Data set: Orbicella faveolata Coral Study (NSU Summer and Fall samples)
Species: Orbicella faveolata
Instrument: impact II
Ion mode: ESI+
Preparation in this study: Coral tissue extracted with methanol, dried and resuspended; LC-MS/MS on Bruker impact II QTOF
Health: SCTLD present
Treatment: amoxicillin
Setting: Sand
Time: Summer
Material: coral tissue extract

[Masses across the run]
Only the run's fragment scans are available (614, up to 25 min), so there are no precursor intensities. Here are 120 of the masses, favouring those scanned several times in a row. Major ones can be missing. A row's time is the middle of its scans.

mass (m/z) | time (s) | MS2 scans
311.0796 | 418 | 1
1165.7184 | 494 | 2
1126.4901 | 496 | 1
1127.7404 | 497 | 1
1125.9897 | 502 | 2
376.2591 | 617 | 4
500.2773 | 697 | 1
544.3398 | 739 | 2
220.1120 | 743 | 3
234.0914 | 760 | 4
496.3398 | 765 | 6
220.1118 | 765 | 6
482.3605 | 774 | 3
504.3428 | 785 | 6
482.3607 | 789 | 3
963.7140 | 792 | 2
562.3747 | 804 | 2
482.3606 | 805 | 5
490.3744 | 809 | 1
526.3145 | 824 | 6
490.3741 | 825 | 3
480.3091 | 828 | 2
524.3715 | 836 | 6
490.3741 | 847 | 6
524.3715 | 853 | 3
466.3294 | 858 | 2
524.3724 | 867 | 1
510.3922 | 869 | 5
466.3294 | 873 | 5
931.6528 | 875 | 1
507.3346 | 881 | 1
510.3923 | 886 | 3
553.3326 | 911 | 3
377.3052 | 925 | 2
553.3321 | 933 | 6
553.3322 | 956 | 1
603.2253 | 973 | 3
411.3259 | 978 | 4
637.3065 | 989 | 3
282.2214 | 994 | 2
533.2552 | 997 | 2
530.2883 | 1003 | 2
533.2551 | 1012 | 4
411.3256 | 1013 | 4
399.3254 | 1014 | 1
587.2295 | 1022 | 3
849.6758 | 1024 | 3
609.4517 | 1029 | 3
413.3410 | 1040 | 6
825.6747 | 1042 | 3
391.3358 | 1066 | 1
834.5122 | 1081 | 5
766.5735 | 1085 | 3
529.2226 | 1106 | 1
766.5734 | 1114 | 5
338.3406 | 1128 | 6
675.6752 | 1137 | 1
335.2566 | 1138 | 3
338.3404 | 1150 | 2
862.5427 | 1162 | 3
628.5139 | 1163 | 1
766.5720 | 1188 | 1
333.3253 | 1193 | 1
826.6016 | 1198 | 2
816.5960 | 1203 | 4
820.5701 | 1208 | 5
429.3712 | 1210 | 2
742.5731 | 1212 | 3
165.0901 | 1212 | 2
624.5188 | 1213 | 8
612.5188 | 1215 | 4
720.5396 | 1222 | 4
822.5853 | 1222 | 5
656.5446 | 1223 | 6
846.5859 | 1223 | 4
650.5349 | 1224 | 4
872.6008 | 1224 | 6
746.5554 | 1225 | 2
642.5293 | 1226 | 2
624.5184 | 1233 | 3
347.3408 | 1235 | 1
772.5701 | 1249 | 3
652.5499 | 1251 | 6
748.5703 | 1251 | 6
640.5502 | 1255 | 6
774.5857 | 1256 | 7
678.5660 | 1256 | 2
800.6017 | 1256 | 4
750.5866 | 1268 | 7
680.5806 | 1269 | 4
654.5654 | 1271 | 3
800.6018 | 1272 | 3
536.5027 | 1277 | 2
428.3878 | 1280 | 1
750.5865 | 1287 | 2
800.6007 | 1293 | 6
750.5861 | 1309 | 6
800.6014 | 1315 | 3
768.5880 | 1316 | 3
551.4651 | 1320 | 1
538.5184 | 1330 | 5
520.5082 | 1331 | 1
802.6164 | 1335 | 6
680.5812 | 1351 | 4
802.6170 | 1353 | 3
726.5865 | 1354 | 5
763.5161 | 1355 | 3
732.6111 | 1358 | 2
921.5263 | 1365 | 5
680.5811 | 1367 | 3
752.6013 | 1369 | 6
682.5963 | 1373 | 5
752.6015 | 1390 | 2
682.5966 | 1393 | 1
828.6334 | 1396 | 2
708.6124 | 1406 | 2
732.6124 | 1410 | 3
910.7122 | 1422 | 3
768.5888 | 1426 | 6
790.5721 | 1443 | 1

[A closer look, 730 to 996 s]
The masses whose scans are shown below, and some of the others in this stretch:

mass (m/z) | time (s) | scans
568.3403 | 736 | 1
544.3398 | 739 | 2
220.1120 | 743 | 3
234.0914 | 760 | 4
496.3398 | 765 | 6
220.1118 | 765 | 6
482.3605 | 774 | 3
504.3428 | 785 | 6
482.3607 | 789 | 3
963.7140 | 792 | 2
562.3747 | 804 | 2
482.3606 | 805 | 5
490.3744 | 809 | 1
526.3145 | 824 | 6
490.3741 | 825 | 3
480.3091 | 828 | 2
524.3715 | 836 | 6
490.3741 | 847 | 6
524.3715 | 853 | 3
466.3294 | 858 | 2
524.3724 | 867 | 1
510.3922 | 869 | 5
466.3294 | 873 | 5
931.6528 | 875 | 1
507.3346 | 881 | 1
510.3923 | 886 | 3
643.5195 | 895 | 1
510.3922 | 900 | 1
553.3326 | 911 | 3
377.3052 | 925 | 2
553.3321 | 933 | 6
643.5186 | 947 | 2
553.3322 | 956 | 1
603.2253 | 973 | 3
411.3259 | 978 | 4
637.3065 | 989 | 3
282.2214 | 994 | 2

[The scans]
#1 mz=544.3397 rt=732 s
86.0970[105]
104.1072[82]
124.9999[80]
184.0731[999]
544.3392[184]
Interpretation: Probably LPC 20:4, C28H50NO7P, as [M+H]+. (p = 0.88).
Assigned peaks: 544.3392: C28H51NO7P+ precursor; 184.0731: C5H15NO4P+; 124.9999: C2H6O4P+; 104.1072: C5H14NO+; 86.0970: C5H12N+

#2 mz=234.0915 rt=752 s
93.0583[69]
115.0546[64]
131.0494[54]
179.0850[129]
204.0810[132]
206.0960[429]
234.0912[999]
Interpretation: C16H12NO+; most likely C16H11NO as [M+H]+. No structure assigned. (p = 0.72).
Assigned peaks: 234.0912: C16H12NO+ precursor; 206.0960: C15H12N+ (loss of CO); 204.0810: C15H10N+ (loss of CH2O); 179.0850: C14H11+ (loss of C2HNO); 131.0494: C9H7O+; 115.0546: C9H7+

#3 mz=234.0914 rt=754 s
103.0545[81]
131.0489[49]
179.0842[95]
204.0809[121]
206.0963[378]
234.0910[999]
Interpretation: C16H12NO+; most likely C16H11NO as [M+H]+. No structure assigned. (p = 0.85).
Assigned peaks: 234.0910: C16H12NO+ precursor; 206.0963: C15H12N+ (loss of CO); 204.0809: C15H10N+ (loss of CH2O); 179.0842: C14H11+ (loss of C2HNO); 131.0489: C9H7O+; 103.0545: C8H7+
Candidates for C16H11NO [M+H]+, with the chance of each: 5,11-dihydrobenzo[b]carbazol-6-one, O=C1c2ccccc2Cc2c1[nH]c1ccccc21 0.24; 3-(2-benzofuran-1-yl)-1H-indole, c1ccc2c(-c3c[nH]c4ccccc34)occ2c1 0.03; something else 0.73

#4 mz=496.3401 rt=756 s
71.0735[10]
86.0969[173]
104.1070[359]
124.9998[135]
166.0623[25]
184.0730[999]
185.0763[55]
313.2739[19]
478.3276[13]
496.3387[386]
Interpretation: lysophosphatidylcholine; LPC 16:0; C24H50NO7P; [M+H]+. Branching and the place of the chain on the backbone are not determined.
Assigned peaks: 496.3387: C24H51NO7P+ precursor; 184.0730: C5H15NO4P+; 124.9998: C2H6O4P+; 104.1070: C5H14NO+; 86.0969: C5H12N+

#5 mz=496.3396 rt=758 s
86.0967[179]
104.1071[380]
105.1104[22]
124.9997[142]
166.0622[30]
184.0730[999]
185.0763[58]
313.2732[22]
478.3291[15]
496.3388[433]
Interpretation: Fragments are those of a lysophosphatidylcholine. Mass fits LPC 16:0, C24H50NO7P, as [M+H]+.
Assigned peaks: 496.3388: C24H51NO7P+ precursor; 184.0730: C5H15NO4P+; 124.9997: C2H6O4P+; 104.1071: C5H14NO+; 86.0967: C5H12N+

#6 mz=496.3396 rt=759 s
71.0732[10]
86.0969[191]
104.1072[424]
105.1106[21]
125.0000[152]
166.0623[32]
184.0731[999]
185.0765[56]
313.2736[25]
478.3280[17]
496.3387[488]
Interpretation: lysophosphatidylcholine; LPC 16:0; C24H50NO7P; [M+H]+.
Assigned peaks: 496.3387: C24H51NO7P+ precursor; 184.0731: C5H15NO4P+; 125.0000: C2H6O4P+; 104.1072: C5H14NO+; 86.0969: C5H12N+

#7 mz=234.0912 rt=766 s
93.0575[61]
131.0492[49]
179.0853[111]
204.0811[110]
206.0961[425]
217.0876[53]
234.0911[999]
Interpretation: Composition C16H12NO+; not identified further. (p = 0.99).
Assigned peaks: 234.0911: C16H12NO+ precursor; 206.0961: C15H12N+ (loss of CO); 204.0811: C15H10N+ (loss of CH2O); 179.0853: C14H11+ (loss of C2HNO); 131.0492: C9H7O+

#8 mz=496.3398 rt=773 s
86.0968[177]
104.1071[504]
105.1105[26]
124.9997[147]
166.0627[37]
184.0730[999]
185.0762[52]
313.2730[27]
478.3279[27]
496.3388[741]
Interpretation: LPC 16:0, C24H50NO7P, [M+H]+; lysophosphatidylcholine by its class-specific fragments. Branching and the place of the chain on the backbone are not determined.
Assigned peaks: 496.3388: C24H51NO7P+ precursor; 184.0730: C5H15NO4P+; 124.9997: C2H6O4P+; 104.1071: C5H14NO+; 86.0968: C5H12N+

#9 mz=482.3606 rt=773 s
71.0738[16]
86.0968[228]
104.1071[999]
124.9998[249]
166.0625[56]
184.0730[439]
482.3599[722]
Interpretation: C24H52NO6P, seen as [M+H]+: LPC O-16:0.
Assigned peaks: 482.3599: C24H53NO6P+ precursor; 184.0730: C5H15NO4P+; 166.0625: C5H13NO3P+; 124.9998: C2H6O4P+; 104.1071: C5H14NO+; 86.0968: C5H12N+

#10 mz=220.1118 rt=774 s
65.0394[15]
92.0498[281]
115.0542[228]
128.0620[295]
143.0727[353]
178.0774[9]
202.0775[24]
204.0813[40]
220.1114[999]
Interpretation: Likely N-phenyl-2H-naphthalen-1-imine, C1=Cc2ccccc2C(=Nc2ccccc2)C1 (C16H13N, [M+H]+). (p = 0.72).
Assigned peaks: 220.1114: C16H14N+ precursor; 204.0813: C15H10N+ (loss of CH4); 115.0542: C9H7+; 92.0498: C6H6N+; 65.0394: C5H5+
Candidates for C16H13N [M+H]+, with the chance of each: N-phenyl-2H-naphthalen-1-imine, C1=Cc2ccccc2C(=Nc2ccccc2)C1 0.72; N-phenyl-1H-naphthalen-2-imine, C1=Cc2ccccc2CC1=Nc1ccccc1 0.06; something else 0.22

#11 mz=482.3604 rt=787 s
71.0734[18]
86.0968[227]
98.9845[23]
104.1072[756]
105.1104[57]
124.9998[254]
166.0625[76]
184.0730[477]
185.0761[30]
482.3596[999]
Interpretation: C24H52NO6P, seen as [M+H]+: LPC O-16:0. Branching and the place of the chain on the backbone are not determined.
Assigned peaks: 482.3596: C24H53NO6P+ precursor; 184.0730: C5H15NO4P+; 166.0625: C5H13NO3P+; 124.9998: C2H6O4P+; 104.1072: C5H14NO+; 98.9845: H4O4P+; 86.0968: C5H12N+

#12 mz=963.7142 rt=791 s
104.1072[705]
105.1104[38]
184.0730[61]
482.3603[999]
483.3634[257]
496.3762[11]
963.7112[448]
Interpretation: Elutes with scan 11, and together they fit one molecule, C24H52NO6P, as [M+H]+ there and [2M+H]+ here. The ion is then C48H105N2O12P2+.
Assigned peaks: 963.7112: C48H105N2O12P2+ precursor; 184.0730: C5H15NO4P+; 104.1072: C5H14NO+

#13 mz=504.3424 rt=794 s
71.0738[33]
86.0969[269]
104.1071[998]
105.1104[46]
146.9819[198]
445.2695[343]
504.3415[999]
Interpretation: Comes out with scan 11, and the two masses fit one molecule, C24H52NO6P, as [M+H]+ there and [M+Na]+ here. A weak lead: LPC O-16:0, C24H52NO6P, [M+Na]+. (p = 0.64).
Assigned peaks: 504.3415: C24H52NNaO6P+ precursor; 445.2695: C21H43NaO6P+ (loss of C3H9N); 146.9819: C2H5NaO4P+; 104.1071: C5H14NO+; 86.0969: C5H12N+

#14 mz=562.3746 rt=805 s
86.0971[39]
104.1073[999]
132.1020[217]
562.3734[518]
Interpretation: [M+H]+ of C32H51NO7; a weak lead is LDGCC 22:6, CCC=CCC=CCC=CCC=CCC=CCC=CCCC(=O)OCC(O)COC(OCC[N+](C)(C)C)C(=O)[O-] or something close to it. (p = 0.67).
Assigned peaks: 562.3734: C32H52NO7+ precursor; 132.1020: C6H14NO2+; 104.1073: C5H14NO+

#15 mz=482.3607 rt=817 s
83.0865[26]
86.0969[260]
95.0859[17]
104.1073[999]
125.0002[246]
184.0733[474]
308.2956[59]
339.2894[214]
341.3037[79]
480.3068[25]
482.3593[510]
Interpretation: Probably LPC O-16:0, C24H52NO6P, as [M+H]+. (p = 0.73).
Assigned peaks: 482.3593: C24H53NO6P+ precursor; 341.3037: C21H41O3+; 339.2894: C21H39O3+; 184.0733: C5H15NO4P+; 125.0002: C2H6O4P+; 104.1073: C5H14NO+; 86.0969: C5H12N+

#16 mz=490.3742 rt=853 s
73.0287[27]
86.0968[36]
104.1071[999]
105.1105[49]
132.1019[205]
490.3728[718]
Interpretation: Likely LDGCC 16:0, CCCCCCCCCCCCCCCC(=O)OCC(O)COC(OCC[N+](C)(C)C)C(=O)[O-] or a close isomer (C26H51NO7, [M+H]+). (p = 0.84).
Assigned peaks: 490.3728: C26H52NO7+ precursor; 132.1019: C6H14NO2+; 104.1071: C5H14NO+

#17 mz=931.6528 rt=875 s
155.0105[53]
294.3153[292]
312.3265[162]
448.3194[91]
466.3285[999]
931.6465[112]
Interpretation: Tentative composition C46H97N2O12P2+. (p = 0.80).
Assigned peaks: 931.6465: C46H97N2O12P2+ precursor; 312.3265: C20H42NO+; 294.3153: C20H40N+; 155.0105: C3H8O5P+

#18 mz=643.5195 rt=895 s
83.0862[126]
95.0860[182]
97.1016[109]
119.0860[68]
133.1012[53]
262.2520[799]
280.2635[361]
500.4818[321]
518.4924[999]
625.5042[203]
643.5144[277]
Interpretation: C36H72N2O5P+; most likely C36H71N2O5P as [M+H]+. No structure assigned. (p = 0.73).
Assigned peaks: 643.5144: C36H72N2O5P+ precursor; 625.5042: C36H70N2O4P+ (loss of H2O); 518.4924: C34H64NO2+; 500.4818: C34H62NO+; 280.2635: C18H34NO+; 262.2520: C18H32N+; 133.1012: C10H13+; 119.0860: C9H11+; 97.1016: C7H13+; 95.0860: C7H11+; 83.0862: C6H11+
Candidates for C36H71N2O5P [M+H]+, with the chance of each: CCCCCCCCCC=CCCC=CC(O)C(COP(=O)(O)CCN)NC(=O)CCCCCCCCCCCCCCC 0.57; something else 0.43

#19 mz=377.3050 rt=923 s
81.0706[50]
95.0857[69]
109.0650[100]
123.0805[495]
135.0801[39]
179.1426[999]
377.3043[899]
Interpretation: C24H41O3+; most likely C24H40O3 as [M+H]+. No structure assigned. (p = 0.84).
Assigned peaks: 377.3043: C24H41O3+ precursor; 179.1426: C12H19O+; 123.0805: C8H11O+; 109.0650: C7H9O+; 95.0857: C7H11+; 81.0706: C6H9+
Candidates for C24H40O3 [M+H]+, with the chance of each: CCCCCc1oc(C=CCCCCCCCCCCC(=O)O)c(C)c1C (in silico) 0.14; something else 0.86

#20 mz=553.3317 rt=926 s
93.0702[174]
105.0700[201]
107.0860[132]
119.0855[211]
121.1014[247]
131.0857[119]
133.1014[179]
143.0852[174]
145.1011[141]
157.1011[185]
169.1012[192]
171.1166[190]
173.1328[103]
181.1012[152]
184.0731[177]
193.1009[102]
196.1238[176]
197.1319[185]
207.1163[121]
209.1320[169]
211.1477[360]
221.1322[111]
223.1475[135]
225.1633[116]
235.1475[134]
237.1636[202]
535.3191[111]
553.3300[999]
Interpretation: Precursor loses H2O to 535.3191. Candidate ion formulas, none certain: C37H45O4+ 0.50. If right, neutral C37H44O4, [M+H]+. If C37H45O4+: fragments: 535.3191 C37H43O3+, 237.1636 C18H21+, 235.1475 C18H19+, 225.1633 C17H21+, 223.1475 C17H19+, 221.1322 C17H17+, 211.1477 C16H19+, 209.1320 C16H17+, 207.1163 C16H15+, 197.1319 C15H17+, 193.1009 C15H13+, 181.1012 C14H13+, 173.1328 C13H17+, 171.1166 C13H15+, 169.1012 C13H13+, 157.1011 C12H13+, 145.1011 C11H13+, 143.0852 C11H11+, 133.1014 C10H13+, 131.0857 C10H11+, 121.1014 C9H13+, 119.0855 C9H11+, 107.0860 C8H11+, 105.0700 C8H9+, 93.0702 C7H9+. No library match.

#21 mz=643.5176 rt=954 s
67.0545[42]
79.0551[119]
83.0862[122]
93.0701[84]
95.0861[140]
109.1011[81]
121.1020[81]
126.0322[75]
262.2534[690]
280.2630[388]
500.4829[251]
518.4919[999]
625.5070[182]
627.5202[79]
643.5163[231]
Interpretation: C36H72N2O5P+; most likely C36H71N2O5P as [M+H]+. No structure assigned. (p = 0.71).
Assigned peaks: 643.5163: C36H72N2O5P+ precursor; 625.5070: C36H70N2O4P+ (loss of H2O); 518.4919: C34H64NO2+; 500.4829: C34H62NO+; 280.2630: C18H34NO+; 262.2534: C18H32N+; 126.0322: C2H9NO3P+; 121.1020: C9H13+; 109.1011: C8H13+; 95.0861: C7H11+; 93.0701: C7H9+; 83.0862: C6H11+; 79.0551: C6H7+; 67.0545: C5H7+
Candidates for C36H71N2O5P [M+H]+, with the chance of each: CCCCCCCCCC=CCCC=CC(O)C(COP(=O)(O)CCN)NC(=O)CCCCCCCCCCCCCCC 0.57; something else 0.43

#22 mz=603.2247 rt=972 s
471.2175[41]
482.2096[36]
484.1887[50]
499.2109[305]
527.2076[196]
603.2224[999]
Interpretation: Candidate ion formulas, none certain: C34H35O10+ 0.12. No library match.

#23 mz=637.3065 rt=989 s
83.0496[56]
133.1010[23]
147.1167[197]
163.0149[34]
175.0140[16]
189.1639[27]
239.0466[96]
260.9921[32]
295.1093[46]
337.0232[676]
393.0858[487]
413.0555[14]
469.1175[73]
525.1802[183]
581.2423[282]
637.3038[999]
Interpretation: [M+H]+ of C33H50O8P2; best candidate, uncertain: CC(C)(C)c1ccc(OP2(=O)OCC3(CO2)COP(=O)(Oc2ccc(C(C)(C)C)cc2C(C)(C)C)OC3)c(C(C)(C)C)c1. (p = 0.64).
Assigned peaks: 637.3038: C33H51O8P2+ precursor; 581.2423: C29H43O8P2+ (loss of C4H8); 525.1802: C25H35O8P2+; 469.1175: C21H27O8P2+; 393.0858: C15H23O8P2+; 260.9921: C5H11O8P2+; 239.0466: C11H12O4P+; 189.1639: C14H21+; 163.0149: C5H8O4P+; 147.1167: C11H15+; 83.0496: C5H7O+
Candidates for C33H50O8P2 [M+H]+, with the chance of each: CC(C)(C)c1ccc(OP2(=O)OCC3(CO2)COP(=O)(Oc2ccc(C(C)(C)C)cc2C(C)(C)C)OC3)c(C(C)(C)C)c1 0.64; something else 0.36

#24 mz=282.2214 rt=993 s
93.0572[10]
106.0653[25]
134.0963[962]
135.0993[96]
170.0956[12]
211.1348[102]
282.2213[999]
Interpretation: [M+H]+ of C20H27N; best candidate, uncertain: N-phenyl-4-(2,4,4-trimethylpentan-2-yl)aniline, CC(C)(C)CC(C)(C)c1ccc(Nc2ccccc2)cc1. (p = 0.58).
Assigned peaks: 282.2213: C20H28N+ precursor; 134.0963: C9H12N+
Candidates for C20H27N [M+H]+, with the chance of each: N-phenyl-4-(2,4,4-trimethylpentan-2-yl)aniline, CC(C)(C)CC(C)(C)c1ccc(Nc2ccccc2)cc1 0.58; DBDPA, CC(C)(C)c1ccc(Nc2ccc(C(C)(C)C)cc2)cc1 0.10; 4-(2-methylheptan-2-yl)-N-phenylaniline, CCCCCC(C)(C)c1ccc(Nc2ccccc2)cc1 0.06; something else 0.26

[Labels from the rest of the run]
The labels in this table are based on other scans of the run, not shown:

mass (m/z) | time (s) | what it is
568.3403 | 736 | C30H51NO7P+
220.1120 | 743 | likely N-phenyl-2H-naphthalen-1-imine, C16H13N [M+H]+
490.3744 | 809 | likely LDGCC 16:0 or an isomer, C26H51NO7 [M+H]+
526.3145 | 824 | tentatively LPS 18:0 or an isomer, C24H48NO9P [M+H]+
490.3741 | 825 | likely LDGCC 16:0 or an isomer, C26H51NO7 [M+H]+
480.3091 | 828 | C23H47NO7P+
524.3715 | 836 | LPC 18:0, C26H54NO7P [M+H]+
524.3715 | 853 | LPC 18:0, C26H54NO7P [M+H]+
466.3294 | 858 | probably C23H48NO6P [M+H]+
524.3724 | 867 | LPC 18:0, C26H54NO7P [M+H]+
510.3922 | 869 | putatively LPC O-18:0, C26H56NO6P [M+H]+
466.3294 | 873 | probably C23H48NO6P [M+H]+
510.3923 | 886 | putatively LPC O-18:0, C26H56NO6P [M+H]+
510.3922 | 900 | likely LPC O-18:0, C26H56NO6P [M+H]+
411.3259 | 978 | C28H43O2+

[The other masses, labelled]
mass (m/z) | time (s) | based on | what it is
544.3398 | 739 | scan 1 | likely LPC 20:4, C28H50NO7P [M+H]+
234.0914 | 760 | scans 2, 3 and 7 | probably C16H11NO [M+H]+
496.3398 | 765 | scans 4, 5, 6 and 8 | LPC 16:0, C24H50NO7P [M+H]+
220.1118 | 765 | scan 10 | likely N-phenyl-2H-naphthalen-1-imine, C16H13N [M+H]+
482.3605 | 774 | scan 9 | putatively LPC O-16:0, C24H52NO6P [M+H]+
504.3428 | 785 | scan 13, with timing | probably [M+Na]+ of the molecule that gives 482.3607 (putatively LPC O-16:0)
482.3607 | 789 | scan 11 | putatively LPC O-16:0, C24H52NO6P [M+H]+
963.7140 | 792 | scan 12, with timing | probably [2M+H]+ of the molecule that gives 482.3607 (putatively LPC O-16:0)
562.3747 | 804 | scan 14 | tentatively LDGCC 22:6 or an isomer, C32H51NO7 [M+H]+
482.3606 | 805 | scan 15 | likely LPC O-16:0, C24H52NO6P [M+H]+
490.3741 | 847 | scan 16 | likely LDGCC 16:0 or an isomer, C26H51NO7 [M+H]+
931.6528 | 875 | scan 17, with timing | probably [2M+H]+ of the molecule that gives 466.3294 (C23H48NO6P)
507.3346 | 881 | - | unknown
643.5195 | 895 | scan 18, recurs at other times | probably C36H71N2O5P [M+H]+ (perhaps background, or a peak's tail)
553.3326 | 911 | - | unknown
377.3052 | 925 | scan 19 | probably C24H40O3 [M+H]+
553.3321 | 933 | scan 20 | unknown
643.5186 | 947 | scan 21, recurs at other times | probably C36H71N2O5P [M+H]+ (perhaps background, or a peak's tail)
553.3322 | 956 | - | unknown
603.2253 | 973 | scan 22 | unknown
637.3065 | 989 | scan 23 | tentatively CC(C)(C)c1ccc(OP2(=O)OCC3(CO2)COP(=O)(Oc2ccc(C(C)(C)C)cc2C(C)(C)C)OC3)c(C(C)(C)C)c1, C33H50O8P2 [M+H]+, usually a lab contaminant
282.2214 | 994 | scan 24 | tentatively N-phenyl-4-(2,4,4-trimethylpentan-2-yl)aniline, C20H27N [M+H]+, usually a lab contaminant

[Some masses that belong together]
- At 789 s, 3 masses probably come from one molecule, putatively LPC O-16:0 (C24H52NO6P): 482.3607 [M+H]+, 504.3428 [M+Na]+ and 963.7140 [2M+H]+.
- At 873 s, 2 masses probably come from one molecule, C23H48NO6P: 466.3294 [M+H]+ and 931.6528 [2M+H]+.